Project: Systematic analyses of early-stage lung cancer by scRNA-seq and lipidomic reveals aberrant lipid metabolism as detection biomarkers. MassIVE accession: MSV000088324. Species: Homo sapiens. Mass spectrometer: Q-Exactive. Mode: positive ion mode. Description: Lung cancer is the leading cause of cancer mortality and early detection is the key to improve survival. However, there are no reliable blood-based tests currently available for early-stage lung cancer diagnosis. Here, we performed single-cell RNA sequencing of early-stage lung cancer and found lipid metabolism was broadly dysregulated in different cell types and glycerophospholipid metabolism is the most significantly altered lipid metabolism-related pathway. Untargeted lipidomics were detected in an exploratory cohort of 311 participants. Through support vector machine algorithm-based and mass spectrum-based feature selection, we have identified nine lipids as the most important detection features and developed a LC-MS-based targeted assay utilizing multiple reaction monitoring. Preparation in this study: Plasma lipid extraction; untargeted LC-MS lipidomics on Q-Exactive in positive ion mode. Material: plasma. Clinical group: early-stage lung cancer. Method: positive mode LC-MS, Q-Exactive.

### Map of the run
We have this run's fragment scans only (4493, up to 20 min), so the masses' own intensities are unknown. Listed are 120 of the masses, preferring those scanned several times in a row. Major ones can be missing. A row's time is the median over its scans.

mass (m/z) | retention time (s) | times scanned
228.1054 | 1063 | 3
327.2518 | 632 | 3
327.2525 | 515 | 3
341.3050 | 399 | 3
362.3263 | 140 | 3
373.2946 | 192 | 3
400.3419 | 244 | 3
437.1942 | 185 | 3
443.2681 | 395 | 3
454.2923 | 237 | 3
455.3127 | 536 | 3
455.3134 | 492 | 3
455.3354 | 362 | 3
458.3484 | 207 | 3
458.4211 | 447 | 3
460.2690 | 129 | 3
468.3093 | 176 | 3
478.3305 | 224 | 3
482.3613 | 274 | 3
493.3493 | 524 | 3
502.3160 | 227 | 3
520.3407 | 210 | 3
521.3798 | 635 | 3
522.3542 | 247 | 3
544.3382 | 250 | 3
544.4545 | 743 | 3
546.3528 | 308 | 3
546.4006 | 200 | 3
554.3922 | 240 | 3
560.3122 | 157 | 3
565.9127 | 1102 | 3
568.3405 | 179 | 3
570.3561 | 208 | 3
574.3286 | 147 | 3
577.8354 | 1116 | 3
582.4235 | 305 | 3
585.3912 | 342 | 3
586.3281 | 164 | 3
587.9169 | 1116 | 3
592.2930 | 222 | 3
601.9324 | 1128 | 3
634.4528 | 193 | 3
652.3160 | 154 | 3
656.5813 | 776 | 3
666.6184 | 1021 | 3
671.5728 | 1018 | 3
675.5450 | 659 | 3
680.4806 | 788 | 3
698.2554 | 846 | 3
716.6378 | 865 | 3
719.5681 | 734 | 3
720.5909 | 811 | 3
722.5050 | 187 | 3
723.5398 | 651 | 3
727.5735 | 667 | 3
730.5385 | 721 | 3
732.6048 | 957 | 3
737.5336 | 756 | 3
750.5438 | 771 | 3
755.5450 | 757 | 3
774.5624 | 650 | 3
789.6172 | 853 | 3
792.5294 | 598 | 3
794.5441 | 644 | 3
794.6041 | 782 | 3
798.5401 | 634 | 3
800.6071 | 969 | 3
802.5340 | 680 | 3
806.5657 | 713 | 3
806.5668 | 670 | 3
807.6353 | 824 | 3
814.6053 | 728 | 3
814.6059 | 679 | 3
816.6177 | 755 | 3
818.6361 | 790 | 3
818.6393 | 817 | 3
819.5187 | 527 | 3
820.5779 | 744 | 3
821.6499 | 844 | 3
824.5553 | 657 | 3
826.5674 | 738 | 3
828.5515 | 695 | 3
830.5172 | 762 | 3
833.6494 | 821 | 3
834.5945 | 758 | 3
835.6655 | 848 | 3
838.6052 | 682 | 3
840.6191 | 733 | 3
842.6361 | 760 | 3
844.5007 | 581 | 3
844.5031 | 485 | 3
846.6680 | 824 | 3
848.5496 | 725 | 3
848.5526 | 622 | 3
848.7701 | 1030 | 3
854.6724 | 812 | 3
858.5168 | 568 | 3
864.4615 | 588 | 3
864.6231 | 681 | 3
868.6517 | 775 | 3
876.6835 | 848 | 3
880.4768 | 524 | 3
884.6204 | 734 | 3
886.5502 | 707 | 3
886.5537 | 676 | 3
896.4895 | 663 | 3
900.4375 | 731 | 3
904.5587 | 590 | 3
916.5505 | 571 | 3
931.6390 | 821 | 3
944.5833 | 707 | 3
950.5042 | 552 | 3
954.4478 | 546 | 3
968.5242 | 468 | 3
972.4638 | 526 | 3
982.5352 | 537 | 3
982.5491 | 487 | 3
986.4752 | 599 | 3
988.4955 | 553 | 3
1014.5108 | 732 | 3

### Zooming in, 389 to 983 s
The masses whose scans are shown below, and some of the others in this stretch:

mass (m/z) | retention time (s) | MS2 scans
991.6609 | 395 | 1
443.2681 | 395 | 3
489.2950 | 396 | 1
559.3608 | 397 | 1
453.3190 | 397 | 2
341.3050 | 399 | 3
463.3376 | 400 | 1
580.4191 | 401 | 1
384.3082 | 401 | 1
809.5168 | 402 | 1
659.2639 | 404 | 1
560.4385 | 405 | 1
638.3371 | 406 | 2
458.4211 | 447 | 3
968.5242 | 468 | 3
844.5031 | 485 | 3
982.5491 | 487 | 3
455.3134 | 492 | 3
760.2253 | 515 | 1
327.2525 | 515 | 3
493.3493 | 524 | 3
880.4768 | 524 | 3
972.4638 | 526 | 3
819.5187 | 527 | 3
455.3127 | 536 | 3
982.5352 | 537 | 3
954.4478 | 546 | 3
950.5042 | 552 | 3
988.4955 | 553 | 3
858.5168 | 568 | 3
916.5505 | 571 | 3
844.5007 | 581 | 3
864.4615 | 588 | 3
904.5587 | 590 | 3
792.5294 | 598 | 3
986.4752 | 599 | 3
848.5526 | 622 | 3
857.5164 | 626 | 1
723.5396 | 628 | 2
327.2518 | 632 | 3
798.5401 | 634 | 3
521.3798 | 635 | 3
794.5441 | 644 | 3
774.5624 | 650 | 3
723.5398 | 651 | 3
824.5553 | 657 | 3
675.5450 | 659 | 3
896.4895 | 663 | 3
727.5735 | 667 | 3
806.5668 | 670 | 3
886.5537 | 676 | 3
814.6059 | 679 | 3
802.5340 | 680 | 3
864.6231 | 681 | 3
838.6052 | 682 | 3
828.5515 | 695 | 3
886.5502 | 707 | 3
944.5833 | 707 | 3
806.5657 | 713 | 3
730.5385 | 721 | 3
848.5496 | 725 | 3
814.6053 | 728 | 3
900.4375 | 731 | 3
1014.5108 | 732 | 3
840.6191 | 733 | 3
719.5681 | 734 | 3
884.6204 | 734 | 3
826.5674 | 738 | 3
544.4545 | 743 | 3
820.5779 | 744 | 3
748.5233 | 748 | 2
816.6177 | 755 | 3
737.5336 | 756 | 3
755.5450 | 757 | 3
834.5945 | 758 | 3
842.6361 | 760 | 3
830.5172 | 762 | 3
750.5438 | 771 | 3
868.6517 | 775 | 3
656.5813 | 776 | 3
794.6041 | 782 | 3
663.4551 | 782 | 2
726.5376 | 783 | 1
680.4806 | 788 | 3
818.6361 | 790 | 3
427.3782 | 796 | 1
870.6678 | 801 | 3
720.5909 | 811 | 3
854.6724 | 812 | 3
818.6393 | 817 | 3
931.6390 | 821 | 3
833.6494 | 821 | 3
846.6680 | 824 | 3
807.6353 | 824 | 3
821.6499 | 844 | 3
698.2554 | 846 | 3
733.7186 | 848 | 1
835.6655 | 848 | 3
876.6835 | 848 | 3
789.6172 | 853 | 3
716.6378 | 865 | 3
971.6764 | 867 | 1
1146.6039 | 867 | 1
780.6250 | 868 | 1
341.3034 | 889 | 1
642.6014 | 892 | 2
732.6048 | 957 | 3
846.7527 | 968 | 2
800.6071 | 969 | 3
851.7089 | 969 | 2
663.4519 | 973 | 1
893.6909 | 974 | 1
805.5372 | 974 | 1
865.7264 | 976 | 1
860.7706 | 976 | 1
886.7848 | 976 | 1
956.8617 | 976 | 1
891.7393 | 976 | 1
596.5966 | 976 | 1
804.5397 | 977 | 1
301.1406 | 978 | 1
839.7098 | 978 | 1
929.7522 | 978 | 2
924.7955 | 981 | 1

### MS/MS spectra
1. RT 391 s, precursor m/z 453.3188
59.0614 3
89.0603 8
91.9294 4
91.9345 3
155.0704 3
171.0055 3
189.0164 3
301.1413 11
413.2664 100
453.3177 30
Ion formula probably C24H46NaO6+. A better scan would help confirm this. Some main peaks are unassigned, so the spectrum may be mixed.

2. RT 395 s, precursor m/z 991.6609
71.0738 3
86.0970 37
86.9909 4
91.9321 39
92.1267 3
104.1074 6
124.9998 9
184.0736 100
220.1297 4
Likely the lipid LPC 16:0 (C24H50NO7P, [2M+H]+). Another ion of the same compound would help confirm this.
Peak formulas, by exact mass: 86.0970: C5H12N+; 104.1074: C5H14NO+; 184.0736: C5H15NO4P+

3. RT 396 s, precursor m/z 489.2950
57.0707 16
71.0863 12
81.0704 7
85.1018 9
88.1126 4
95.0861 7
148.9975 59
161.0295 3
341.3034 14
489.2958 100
C23H47NaO7P+; most likely C23H47O7P as [M+Na]+. No structure assigned. Likely class: Glycerophospholipids.
Candidates for C23H47O7P [M+Na]+, with the chance of each: CCCCCCCCCCCCCCCCCC(=O)OCC(O)COP(=O)(OC)OC (in silico) (13%); CCCCCCCCCCCCCCCCCC(=O)OCC(O)COP(=O)(O)OCC (in silico) (7%); none of these (80%)
Peak formulas, by exact mass: 57.0707: C4H9+; 71.0863: C5H11+; 81.0704: C6H9+; 85.1018: C6H13+; 95.0861: C7H11+; 148.9975: C2H7NaO4P+; 341.3034: C21H41O3+ (loss of C2H6NaO4P); 489.2958: C23H47NaO7P+ precursor

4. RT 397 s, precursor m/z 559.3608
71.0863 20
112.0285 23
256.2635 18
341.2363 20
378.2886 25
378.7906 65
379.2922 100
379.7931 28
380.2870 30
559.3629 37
Small ions: 71.0863 C5H11+.

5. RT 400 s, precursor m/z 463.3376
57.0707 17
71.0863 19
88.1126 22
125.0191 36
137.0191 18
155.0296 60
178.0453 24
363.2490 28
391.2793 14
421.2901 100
Mass differences fit C3H6 to 421.2901. Small ions: 88.1126 C5H14N+, 71.0863 C5H11+, 57.0707 C4H9+.

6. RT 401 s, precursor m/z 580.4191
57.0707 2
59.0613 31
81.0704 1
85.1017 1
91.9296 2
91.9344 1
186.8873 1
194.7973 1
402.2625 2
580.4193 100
Composition C31H59NNaO7+; not identified further. Another ion of the same compound would help confirm this.

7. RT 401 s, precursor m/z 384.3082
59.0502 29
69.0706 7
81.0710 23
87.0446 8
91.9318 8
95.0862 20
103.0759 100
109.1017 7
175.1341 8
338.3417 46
Small ions: 95.0862 C7H11+, 87.0446 C4H7O2+, 81.0710 C6H9+, 69.0706 C5H9+, 59.0502 C3H7O+.

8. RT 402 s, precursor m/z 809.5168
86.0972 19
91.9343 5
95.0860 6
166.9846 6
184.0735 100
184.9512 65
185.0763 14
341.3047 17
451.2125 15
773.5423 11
Mass differences fit HCl to 773.5423. Small ions: 86.0972 C5H12N+.

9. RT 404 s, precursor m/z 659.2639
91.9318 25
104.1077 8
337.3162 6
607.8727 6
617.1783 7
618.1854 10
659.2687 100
Ion formula probably C33H50KO7P2+. Another ion of the same compound would help confirm this.

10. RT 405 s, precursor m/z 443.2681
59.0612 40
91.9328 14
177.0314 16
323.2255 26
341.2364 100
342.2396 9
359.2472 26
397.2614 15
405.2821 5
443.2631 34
Small ions: 59.0612 C2H7N2+. Ranked ion formulas (unconfirmed): C21H39N4O4S+ 0.16.

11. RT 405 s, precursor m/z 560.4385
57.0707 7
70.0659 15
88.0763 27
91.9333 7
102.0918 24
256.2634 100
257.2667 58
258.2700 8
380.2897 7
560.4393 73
Small ions: 88.0763 C4H10NO+, 70.0659 C4H8N+, 57.0707 C4H9+.

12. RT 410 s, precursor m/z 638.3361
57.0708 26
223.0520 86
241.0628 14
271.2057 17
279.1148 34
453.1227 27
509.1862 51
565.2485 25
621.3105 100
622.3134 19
Tentatively CC(C)(C)c1ccc(OP2OCC3(CO2)COP(=O)(Oc2ccc(C(C)(C)C)cc2C(C)(C)C)OC3)c(C(C)(C)C)c1 (C33H50O7P2, [M+NH4]+).
Candidates for C33H50O7P2 [M+NH4]+, with the chance of each: CC(C)(C)c1ccc(OP2OCC3(CO2)COP(=O)(Oc2ccc(C(C)(C)C)cc2C(C)(C)C)OC3)c(C(C)(C)C)c1 (55%); none of these (45%)
Peak formulas, by exact mass: 57.0708: C4H9+; 241.0628: C11H14O4P+; 271.2057: C19H27O+; 453.1227: C21H27O7P2+ (loss of C12H27N); 509.1862: C25H35O7P2+ (loss of C8H19N); 565.2485: C29H43O7P2+ (loss of C4H11N); 621.3105: C33H51O7P2+ (loss of NH3)

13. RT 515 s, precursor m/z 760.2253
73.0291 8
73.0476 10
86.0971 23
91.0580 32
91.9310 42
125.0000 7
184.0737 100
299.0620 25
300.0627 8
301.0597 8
Small ions: 86.0971 C5H12N+, 73.0291 C3H5O2+.

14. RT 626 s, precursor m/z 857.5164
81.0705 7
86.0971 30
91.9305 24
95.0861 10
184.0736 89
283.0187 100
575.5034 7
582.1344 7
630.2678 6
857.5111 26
Small ions: 95.0861 C7H11+, 86.0971 C5H12N+, 81.0705 C6H9+.

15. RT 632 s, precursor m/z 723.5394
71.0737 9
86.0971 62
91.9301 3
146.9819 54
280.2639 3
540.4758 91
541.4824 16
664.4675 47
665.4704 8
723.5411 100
Lipid SM 34:2;O2 (C39H77N2O6P, [M+Na]+); chains and positions are not fixed.
Peak formulas, by exact mass: 86.0971: C5H12N+; 664.4675: C36H68NNaO6P+ (loss of C3H9N); 723.5411: C39H77N2NaO6P+ precursor

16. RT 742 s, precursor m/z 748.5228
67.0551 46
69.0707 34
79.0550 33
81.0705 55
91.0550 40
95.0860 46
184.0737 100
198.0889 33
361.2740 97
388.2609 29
Composition C43H75NO7P+; not identified further. Likely class: Glycerophospholipids.
Peak formulas, by exact mass: 67.0551: C5H7+; 69.0707: C5H9+; 79.0550: C6H7+; 81.0705: C6H9+; 91.0550: C7H7+; 95.0860: C7H11+; 184.0737: C5H15NO4P+; 198.0889: C6H17NO4P+; 361.2740: C23H37O3+; 388.2609: C20H39NO4P+

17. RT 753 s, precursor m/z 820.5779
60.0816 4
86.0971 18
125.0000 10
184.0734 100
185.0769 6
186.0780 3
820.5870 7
Composition C45H84NNaO8P+; not identified further. Likely class: Glycerophospholipids. Another ion of the same compound would help confirm this.
Peak formulas, by exact mass: 60.0816: C3H10N+; 86.0971: C5H12N+; 820.5870: C45H84NNaO8P+ precursor

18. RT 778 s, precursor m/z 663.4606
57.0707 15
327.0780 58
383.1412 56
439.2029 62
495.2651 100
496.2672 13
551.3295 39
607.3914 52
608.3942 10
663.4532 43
[M+H]+ of C42H63O4P; probably Tris(2,4-di-tert-butylphenyl)phosphate, CC(C)(C)c1ccc(OP(=O)(Oc2ccc(C(C)(C)C)cc2C(C)(C)C)Oc2ccc(C(C)(C)C)cc2C(C)(C)C)c(C(C)(C)C)c1 or a near isomer. Likely class: Organic phosphoric acids and derivatives.
Candidates for C42H63O4P [M+H]+, with the chance of each: Tris(2,4-di-tert-butylphenyl)phosphate, CC(C)(C)c1ccc(OP(=O)(Oc2ccc(C(C)(C)C)cc2C(C)(C)C)Oc2ccc(C(C)(C)C)cc2C(C)(C)C)c(C(C)(C)C)c1 (42%); none of these (58%)
Peak formulas, by exact mass: 57.0707: C4H9+; 327.0780: C18H16O4P+; 383.1412: C22H24O4P+; 439.2029: C26H32O4P+; 495.2651: C30H40O4P+ (loss of C12H24); 551.3295: C34H48O4P+ (loss of C8H16); 607.3914: C38H56O4P+ (loss of C4H8); 663.4532: C42H64O4P+ precursor

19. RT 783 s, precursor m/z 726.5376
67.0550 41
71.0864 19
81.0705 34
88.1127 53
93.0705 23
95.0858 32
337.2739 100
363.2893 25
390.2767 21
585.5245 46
Composition C41H77NO7P+; not identified further. Likely class: Glycerophospholipids.
Peak formulas, by exact mass: 67.0550: C5H7+; 71.0864: C5H11+; 81.0705: C6H9+; 88.1127: C5H14N+; 93.0705: C7H9+; 95.0858: C7H11+; 337.2739: C21H37O3+; 363.2893: C23H39O3+; 585.5245: C39H69O3+ (loss of C2H8NO4P)

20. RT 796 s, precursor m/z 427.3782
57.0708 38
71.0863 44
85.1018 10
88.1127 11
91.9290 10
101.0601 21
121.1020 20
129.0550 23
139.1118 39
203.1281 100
C26H51O4+; most likely C26H50O4 as [M+H]+. No structure assigned. Likely class: Fatty Acyls.
Peak formulas, by exact mass: 57.0708: C4H9+; 71.0863: C5H11+; 85.1018: C6H13+; 101.0601: C5H9O2+; 121.1020: C9H13+; 129.0550: C6H9O3+; 139.1118: C9H15O+; 203.1281: C10H19O4+

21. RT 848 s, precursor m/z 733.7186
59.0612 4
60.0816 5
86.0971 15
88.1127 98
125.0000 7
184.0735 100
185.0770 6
Small ions: 88.1127 C5H14N+, 86.0971 C5H12N+.

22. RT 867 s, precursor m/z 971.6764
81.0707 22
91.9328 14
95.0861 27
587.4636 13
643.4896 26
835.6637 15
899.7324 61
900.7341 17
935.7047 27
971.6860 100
Mass differences fit HCl to 935.7047. Small ions: 95.0861 C7H11+, 81.0707 C6H9+.

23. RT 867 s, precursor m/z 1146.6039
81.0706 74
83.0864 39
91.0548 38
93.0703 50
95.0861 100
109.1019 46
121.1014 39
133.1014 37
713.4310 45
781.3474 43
Small ions: 109.1019 C8H13+, 95.0861 C7H11+, 91.0548 C7H7+, 83.0864 C6H11+, 81.0706 C6H9+. Commonly read as 91.0548 (benzyl or tropylium), though other structures fit.

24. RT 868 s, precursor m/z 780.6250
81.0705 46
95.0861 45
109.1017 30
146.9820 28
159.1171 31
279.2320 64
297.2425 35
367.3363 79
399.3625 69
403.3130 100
Ion formula probably C42H86NO11+. The call may need more than this one scan.
Peak formulas, by exact mass: 81.0705: C6H9+; 95.0861: C7H11+; 109.1017: C8H13+; 159.1171: C12H15+; 279.2320: C18H31O2+; 297.2425: C18H33O3+; 367.3363: C27H43+; 399.3625: C28H47O+

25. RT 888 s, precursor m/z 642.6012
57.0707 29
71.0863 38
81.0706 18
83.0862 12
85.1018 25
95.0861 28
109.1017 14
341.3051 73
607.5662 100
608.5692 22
Composition C39H80NO5+; not identified further. Likely class: Glycerolipids.
Peak formulas, by exact mass: 57.0707: C4H9+; 71.0863: C5H11+; 81.0706: C6H9+; 83.0862: C6H11+; 85.1018: C6H13+; 95.0861: C7H11+; 109.1017: C8H13+; 341.3051: C21H41O3+; 607.5662: C39H75O4+ (loss of H2O + NH3)

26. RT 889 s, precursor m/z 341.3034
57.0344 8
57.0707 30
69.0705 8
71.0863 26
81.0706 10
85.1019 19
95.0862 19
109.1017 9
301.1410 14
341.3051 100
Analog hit: MG 14:0 | [M+H-H2O]+ | delta +56.0626 | +C4H8. Ion formula C21H41O3+. Suggests C4H8 more (longer chain). Treat the relationship as a lead only.
Peak formulas, by exact mass: 57.0344: C3H5O+; 57.0707: C4H9+; 69.0705: C5H9+; 71.0863: C5H11+; 81.0706: C6H9+; 85.1019: C6H13+; 95.0862: C7H11+; 109.1017: C8H13+; 341.3051: C21H41O3+ precursor

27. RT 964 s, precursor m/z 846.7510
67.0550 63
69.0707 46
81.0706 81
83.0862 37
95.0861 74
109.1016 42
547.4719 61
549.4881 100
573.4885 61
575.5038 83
Level 3: TG 50:3 | C53H96O6 | [M+NH4]+.
Peak formulas, by exact mass: 67.0550: C5H7+; 69.0707: C5H9+; 81.0706: C6H9+; 83.0862: C6H11+; 95.0861: C7H11+; 109.1016: C8H13+; 547.4719: C35H63O4+; 549.4881: C35H65O4+; 573.4885: C37H65O4+; 575.5038: C37H67O4+

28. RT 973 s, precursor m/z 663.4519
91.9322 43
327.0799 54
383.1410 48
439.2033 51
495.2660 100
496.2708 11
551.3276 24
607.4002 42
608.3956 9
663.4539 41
[M+H]+ of C42H63O4P; probably Tris(2,4-di-tert-butylphenyl)phosphate, CC(C)(C)c1ccc(OP(=O)(Oc2ccc(C(C)(C)C)cc2C(C)(C)C)Oc2ccc(C(C)(C)C)cc2C(C)(C)C)c(C(C)(C)C)c1 or a near isomer.
Candidates for C42H63O4P [M+H]+, with the chance of each: Tris(2,4-di-tert-butylphenyl)phosphate, CC(C)(C)c1ccc(OP(=O)(Oc2ccc(C(C)(C)C)cc2C(C)(C)C)Oc2ccc(C(C)(C)C)cc2C(C)(C)C)c(C(C)(C)C)c1 (30%); tris(3,5-ditert-butylphenyl) phosphate, CC(C)(C)c1cc(OP(=O)(Oc2cc(C(C)(C)C)cc(C(C)(C)C)c2)Oc2cc(C(C)(C)C)cc(C(C)(C)C)c2)cc(C(C)(C)C)c1 (5%); tris[2-(2,4,4-trimethylpentan-2-yl)phenyl] phosphate, CC(C)(C)CC(C)(C)c1ccccc1OP(=O)(Oc1ccccc1C(C)(C)CC(C)(C)C)Oc1ccccc1C(C)(C)CC(C)(C)C (5%); none of these (60%)
Peak formulas, by exact mass: 383.1410: C22H24O4P+; 439.2033: C26H32O4P+; 495.2660: C30H40O4P+ (loss of C12H24); 551.3276: C34H48O4P+ (loss of C8H16); 663.4539: C42H64O4P+ precursor

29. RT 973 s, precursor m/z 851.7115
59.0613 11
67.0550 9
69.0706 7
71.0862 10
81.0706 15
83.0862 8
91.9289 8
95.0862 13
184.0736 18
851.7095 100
Comes out with scan 27, and together they fit one molecule, C53H96O6, as [M+NH4]+ there and [M+Na]+ here. From this scan alone: Small ions: 95.0862 C7H11+, 83.0862 C6H11+, 81.0706 C6H9+, 71.0862 C5H11+, 69.0706 C5H9+, 67.0550 C5H7+, 59.0613 C2H7N2+.

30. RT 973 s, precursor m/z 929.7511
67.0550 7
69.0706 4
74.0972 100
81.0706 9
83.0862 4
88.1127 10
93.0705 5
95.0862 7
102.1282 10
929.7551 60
Ion formula probably C59H102NaO6+. Some main peaks are unassigned, so the spectrum may be mixed.

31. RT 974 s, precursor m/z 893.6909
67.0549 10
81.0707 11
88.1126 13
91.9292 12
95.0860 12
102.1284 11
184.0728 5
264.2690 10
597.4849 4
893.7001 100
Small ions: 102.1284 C6H16N+, 88.1126 C5H14N+, 81.0707 C6H9+, 67.0549 C5H7+.

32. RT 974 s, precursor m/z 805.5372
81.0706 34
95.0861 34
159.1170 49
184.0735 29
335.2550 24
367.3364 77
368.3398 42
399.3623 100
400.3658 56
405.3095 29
Small ions: 95.0861 C7H11+, 81.0706 C6H9+.

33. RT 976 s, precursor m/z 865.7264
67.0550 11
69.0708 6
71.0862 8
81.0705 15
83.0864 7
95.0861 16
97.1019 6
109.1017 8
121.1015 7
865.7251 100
C54H98NaO6+; most likely C54H98O6 as [M+Na]+. No structure assigned.
Peak formulas, by exact mass: 67.0550: C5H7+; 69.0708: C5H9+; 71.0862: C5H11+; 81.0705: C6H9+; 83.0864: C6H11+; 95.0861: C7H11+; 97.1019: C7H13+; 109.1017: C8H13+; 121.1015: C9H13+; 865.7251: C54H98NaO6+ precursor

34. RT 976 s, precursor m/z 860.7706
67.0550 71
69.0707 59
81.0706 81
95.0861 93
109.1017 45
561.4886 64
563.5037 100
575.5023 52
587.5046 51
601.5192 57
Appears at about the same time as scan 33, and the two masses fit one molecule, C54H98O6, as [M+Na]+ there and [M+NH4]+ here. Lipid: TG 51:3 (C54H98O6, [M+NH4]+).
Peak formulas, by exact mass: 67.0550: C5H7+; 69.0707: C5H9+; 81.0706: C6H9+; 95.0861: C7H11+; 109.1017: C8H13+; 561.4886: C36H65O4+; 563.5037: C36H67O4+; 575.5023: C37H67O4+; 587.5046: C38H67O4+; 601.5192: C39H69O4+

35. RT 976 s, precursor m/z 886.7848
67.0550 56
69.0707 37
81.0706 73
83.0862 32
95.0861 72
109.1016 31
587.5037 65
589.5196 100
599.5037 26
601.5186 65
triacylglycerol; TG 53:4; C56H100O6; [M+NH4]+.
Peak formulas, by exact mass: 67.0550: C5H7+; 69.0707: C5H9+; 81.0706: C6H9+; 83.0862: C6H11+; 95.0861: C7H11+; 109.1016: C8H13+; 587.5037: C38H67O4+; 589.5196: C38H69O4+; 599.5037: C39H67O4+; 601.5186: C39H69O4+

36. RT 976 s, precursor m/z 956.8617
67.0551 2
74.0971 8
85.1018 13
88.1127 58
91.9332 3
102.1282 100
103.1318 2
Ion formula probably C61H114NO6+. A better scan would help confirm this.
Peak formulas, by exact mass: 85.1018: C6H13+

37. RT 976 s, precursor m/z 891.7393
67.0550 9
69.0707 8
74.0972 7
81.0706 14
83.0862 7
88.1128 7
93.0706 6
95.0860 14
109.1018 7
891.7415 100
Comes out with scan 35, and the two masses fit one molecule, C56H100O6, as [M+NH4]+ there and [M+Na]+ here. That would make the ion C56H100NaO6+.
Peak formulas, by exact mass: 67.0550: C5H7+; 69.0707: C5H9+; 81.0706: C6H9+; 83.0862: C6H11+; 93.0706: C7H9+; 95.0860: C7H11+; 109.1018: C8H13+; 891.7415: C56H100NaO6+ precursor

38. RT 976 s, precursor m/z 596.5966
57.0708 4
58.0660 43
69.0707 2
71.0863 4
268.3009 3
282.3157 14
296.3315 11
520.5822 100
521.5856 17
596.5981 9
Ion formula probably C38H78NO3+.
Peak formulas, by exact mass: 58.0660: C3H8N+; 282.3157: C19H40N+; 296.3315: C20H42N+; 520.5822: C36H74N+ (loss of C2H4O3); 596.5981: C38H78NO3+ precursor

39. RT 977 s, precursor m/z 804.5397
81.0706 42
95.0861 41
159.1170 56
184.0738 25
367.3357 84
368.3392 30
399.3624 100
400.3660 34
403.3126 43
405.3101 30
Small ions: 95.0861 C7H11+, 81.0706 C6H9+.

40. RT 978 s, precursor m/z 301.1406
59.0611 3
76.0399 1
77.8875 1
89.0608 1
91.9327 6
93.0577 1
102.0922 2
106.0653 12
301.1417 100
Small ions: 89.0608 C4H9O2+, 76.0399 C2H6NO2+, 59.0611 C2H7N2+.

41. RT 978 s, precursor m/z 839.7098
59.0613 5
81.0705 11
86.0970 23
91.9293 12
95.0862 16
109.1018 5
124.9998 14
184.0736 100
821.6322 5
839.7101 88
Small ions: 109.1018 C8H13+, 95.0862 C7H11+, 86.0970 C5H12N+, 81.0705 C6H9+, 59.0613 C2H7N2+.

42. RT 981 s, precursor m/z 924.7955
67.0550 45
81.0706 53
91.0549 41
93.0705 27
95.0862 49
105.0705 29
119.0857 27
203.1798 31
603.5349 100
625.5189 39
Level 3: TG 56:6 | C59H102O6 | [M+NH4]+.
Peak formulas, by exact mass: 67.0550: C5H7+; 81.0706: C6H9+; 91.0549: C7H7+; 93.0705: C7H9+; 95.0862: C7H11+; 105.0705: C8H9+; 119.0857: C9H11+; 203.1798: C15H23+; 603.5349: C39H71O4+; 625.5189: C41H69O4+

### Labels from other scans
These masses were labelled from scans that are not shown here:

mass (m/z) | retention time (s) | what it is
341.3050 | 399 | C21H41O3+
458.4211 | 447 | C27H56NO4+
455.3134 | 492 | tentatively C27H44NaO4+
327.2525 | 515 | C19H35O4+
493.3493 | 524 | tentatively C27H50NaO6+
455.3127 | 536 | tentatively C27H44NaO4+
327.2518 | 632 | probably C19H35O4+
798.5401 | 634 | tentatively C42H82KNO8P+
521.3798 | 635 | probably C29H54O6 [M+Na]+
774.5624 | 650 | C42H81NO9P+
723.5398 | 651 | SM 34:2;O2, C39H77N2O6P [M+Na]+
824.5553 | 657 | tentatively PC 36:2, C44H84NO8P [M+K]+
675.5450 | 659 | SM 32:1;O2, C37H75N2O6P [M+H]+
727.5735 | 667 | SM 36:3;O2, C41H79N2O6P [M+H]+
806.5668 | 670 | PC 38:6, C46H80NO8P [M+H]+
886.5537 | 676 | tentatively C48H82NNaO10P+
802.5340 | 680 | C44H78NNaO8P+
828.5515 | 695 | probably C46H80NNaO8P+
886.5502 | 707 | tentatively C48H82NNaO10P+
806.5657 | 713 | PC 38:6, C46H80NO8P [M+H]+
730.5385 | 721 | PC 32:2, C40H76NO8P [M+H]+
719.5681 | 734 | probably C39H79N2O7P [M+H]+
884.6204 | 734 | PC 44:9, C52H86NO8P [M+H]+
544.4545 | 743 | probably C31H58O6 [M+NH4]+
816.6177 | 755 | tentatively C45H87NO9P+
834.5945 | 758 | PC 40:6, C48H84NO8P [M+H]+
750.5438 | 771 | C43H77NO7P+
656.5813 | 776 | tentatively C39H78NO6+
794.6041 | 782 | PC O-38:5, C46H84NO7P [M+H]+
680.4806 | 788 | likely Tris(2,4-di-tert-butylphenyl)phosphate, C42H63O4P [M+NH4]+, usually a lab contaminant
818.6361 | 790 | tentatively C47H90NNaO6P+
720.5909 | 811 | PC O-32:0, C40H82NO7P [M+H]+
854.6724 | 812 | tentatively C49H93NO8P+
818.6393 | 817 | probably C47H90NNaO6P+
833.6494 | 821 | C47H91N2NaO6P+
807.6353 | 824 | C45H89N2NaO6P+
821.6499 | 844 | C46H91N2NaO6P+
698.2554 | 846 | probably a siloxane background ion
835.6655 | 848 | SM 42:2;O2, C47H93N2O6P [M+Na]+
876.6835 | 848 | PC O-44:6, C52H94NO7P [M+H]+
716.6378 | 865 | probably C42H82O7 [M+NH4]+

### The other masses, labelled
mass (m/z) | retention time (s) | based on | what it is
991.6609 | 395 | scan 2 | likely LPC 16:0, C24H50NO7P [2M+H]+
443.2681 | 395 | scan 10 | unknown
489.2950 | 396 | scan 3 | probably C23H47O7P [M+Na]+
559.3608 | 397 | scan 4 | unknown
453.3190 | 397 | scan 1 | tentatively C24H46NaO6+ (the spectrum may be mixed)
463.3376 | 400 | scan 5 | unknown
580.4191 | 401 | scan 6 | probably C31H59NNaO7+
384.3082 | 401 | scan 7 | unknown
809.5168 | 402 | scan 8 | unknown
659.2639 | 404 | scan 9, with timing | probably [M+K]+ of the molecule that gives 638.3371 (C33H50O7P2), usually a lab contaminant
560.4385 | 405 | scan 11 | unknown
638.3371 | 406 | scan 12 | tentatively CC(C)(C)c1ccc(OP2OCC3(CO2)COP(=O)(Oc2ccc(C(C)(C)C)cc2C(C)(C)C)OC3)c(C(C)(C)C)c1, C33H50O7P2 [M+NH4]+, usually a lab contaminant
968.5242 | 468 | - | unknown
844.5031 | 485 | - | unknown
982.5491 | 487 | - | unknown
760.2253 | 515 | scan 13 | unknown
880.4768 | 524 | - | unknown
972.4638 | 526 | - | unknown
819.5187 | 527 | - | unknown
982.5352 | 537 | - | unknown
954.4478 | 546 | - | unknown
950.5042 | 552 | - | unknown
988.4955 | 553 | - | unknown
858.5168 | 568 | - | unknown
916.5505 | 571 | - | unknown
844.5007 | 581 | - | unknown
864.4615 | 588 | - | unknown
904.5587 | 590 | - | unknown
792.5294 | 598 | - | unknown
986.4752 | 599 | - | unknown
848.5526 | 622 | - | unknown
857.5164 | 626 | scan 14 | unknown
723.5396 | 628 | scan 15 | SM 34:2;O2, C39H77N2O6P [M+Na]+
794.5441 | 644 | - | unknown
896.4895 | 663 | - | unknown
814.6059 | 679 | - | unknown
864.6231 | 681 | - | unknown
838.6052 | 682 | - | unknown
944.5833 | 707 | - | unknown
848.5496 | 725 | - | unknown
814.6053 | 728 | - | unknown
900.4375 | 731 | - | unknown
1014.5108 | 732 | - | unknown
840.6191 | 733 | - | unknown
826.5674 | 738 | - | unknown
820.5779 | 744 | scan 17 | probably C45H84NNaO8P+
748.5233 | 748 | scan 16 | C43H75NO7P+
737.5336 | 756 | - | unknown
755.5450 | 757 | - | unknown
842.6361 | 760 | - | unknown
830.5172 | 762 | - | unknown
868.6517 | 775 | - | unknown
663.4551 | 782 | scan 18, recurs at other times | likely Tris(2,4-di-tert-butylphenyl)phosphate or an isomer, C42H63O4P [M+H]+, usually a lab contaminant (perhaps background, or a peak's tail)
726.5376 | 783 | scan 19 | C41H77NO7P+
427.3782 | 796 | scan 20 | probably C26H50O4 [M+H]+
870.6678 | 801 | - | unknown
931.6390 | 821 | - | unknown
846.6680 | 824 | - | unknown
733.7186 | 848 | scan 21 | unknown
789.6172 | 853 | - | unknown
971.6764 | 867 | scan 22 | unknown
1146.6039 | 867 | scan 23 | unknown
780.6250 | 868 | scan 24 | tentatively C42H86NO11+
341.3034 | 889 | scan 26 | C21H41O3+
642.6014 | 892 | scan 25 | C39H80NO5+
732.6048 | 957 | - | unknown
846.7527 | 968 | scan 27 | TG 50:3, C53H96O6 [M+NH4]+
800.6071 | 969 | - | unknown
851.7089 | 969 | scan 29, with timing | probably [M+Na]+ of the molecule that gives 846.7527 (TG 50:3)
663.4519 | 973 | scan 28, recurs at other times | likely Tris(2,4-di-tert-butylphenyl)phosphate or an isomer, C42H63O4P [M+H]+, usually a lab contaminant (perhaps background, or a peak's tail)
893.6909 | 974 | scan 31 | unknown
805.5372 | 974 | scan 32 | unknown
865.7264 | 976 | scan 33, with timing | probably [M+Na]+ of the molecule that gives 860.7706 (TG 51:3)
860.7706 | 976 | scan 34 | TG 51:3, C54H98O6 [M+NH4]+
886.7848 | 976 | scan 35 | TG 53:4, C56H100O6 [M+NH4]+
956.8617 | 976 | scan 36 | tentatively C61H114NO6+
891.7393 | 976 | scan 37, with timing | probably [M+Na]+ of the molecule that gives 886.7848 (TG 53:4)
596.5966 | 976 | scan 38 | tentatively C38H78NO3+
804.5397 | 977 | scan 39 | unknown
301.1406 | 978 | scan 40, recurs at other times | unknown (perhaps background, or a peak's tail)
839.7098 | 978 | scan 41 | unknown
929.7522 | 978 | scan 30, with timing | probably [M+Na]+ of the molecule that gives 924.7955 (TG 56:6)
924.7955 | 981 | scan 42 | TG 56:6, C59H102O6 [M+NH4]+

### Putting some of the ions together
- At 406 s, 2 masses probably come from one molecule, tentatively CC(C)(C)c1ccc(OP2OCC3(CO2)COP(=O)(Oc2ccc(C(C)(C)C)cc2C(C)(C)C)OC3)c(C(C)(C)C)c1 (C33H50O7P2), usually a lab contaminant: 638.3371 [M+NH4]+ and 659.2639 [M+K]+.
- At 968 s, 2 masses probably come from one molecule, TG 50:3 (C53H96O6): 846.7527 [M+NH4]+ and 851.7089 [M+Na]+.
- At 976 s, 2 masses probably come from one molecule, TG 51:3 (C54H98O6): 860.7706 [M+NH4]+ and 865.7264 [M+Na]+.
- At 976 s, 2 masses probably come from one molecule, TG 53:4 (C56H100O6): 886.7848 [M+NH4]+ and 891.7393 [M+Na]+.
- At 981 s, 2 masses probably come from one molecule, TG 56:6 (C59H102O6): 924.7955 [M+NH4]+ and 929.7522 [M+Na]+.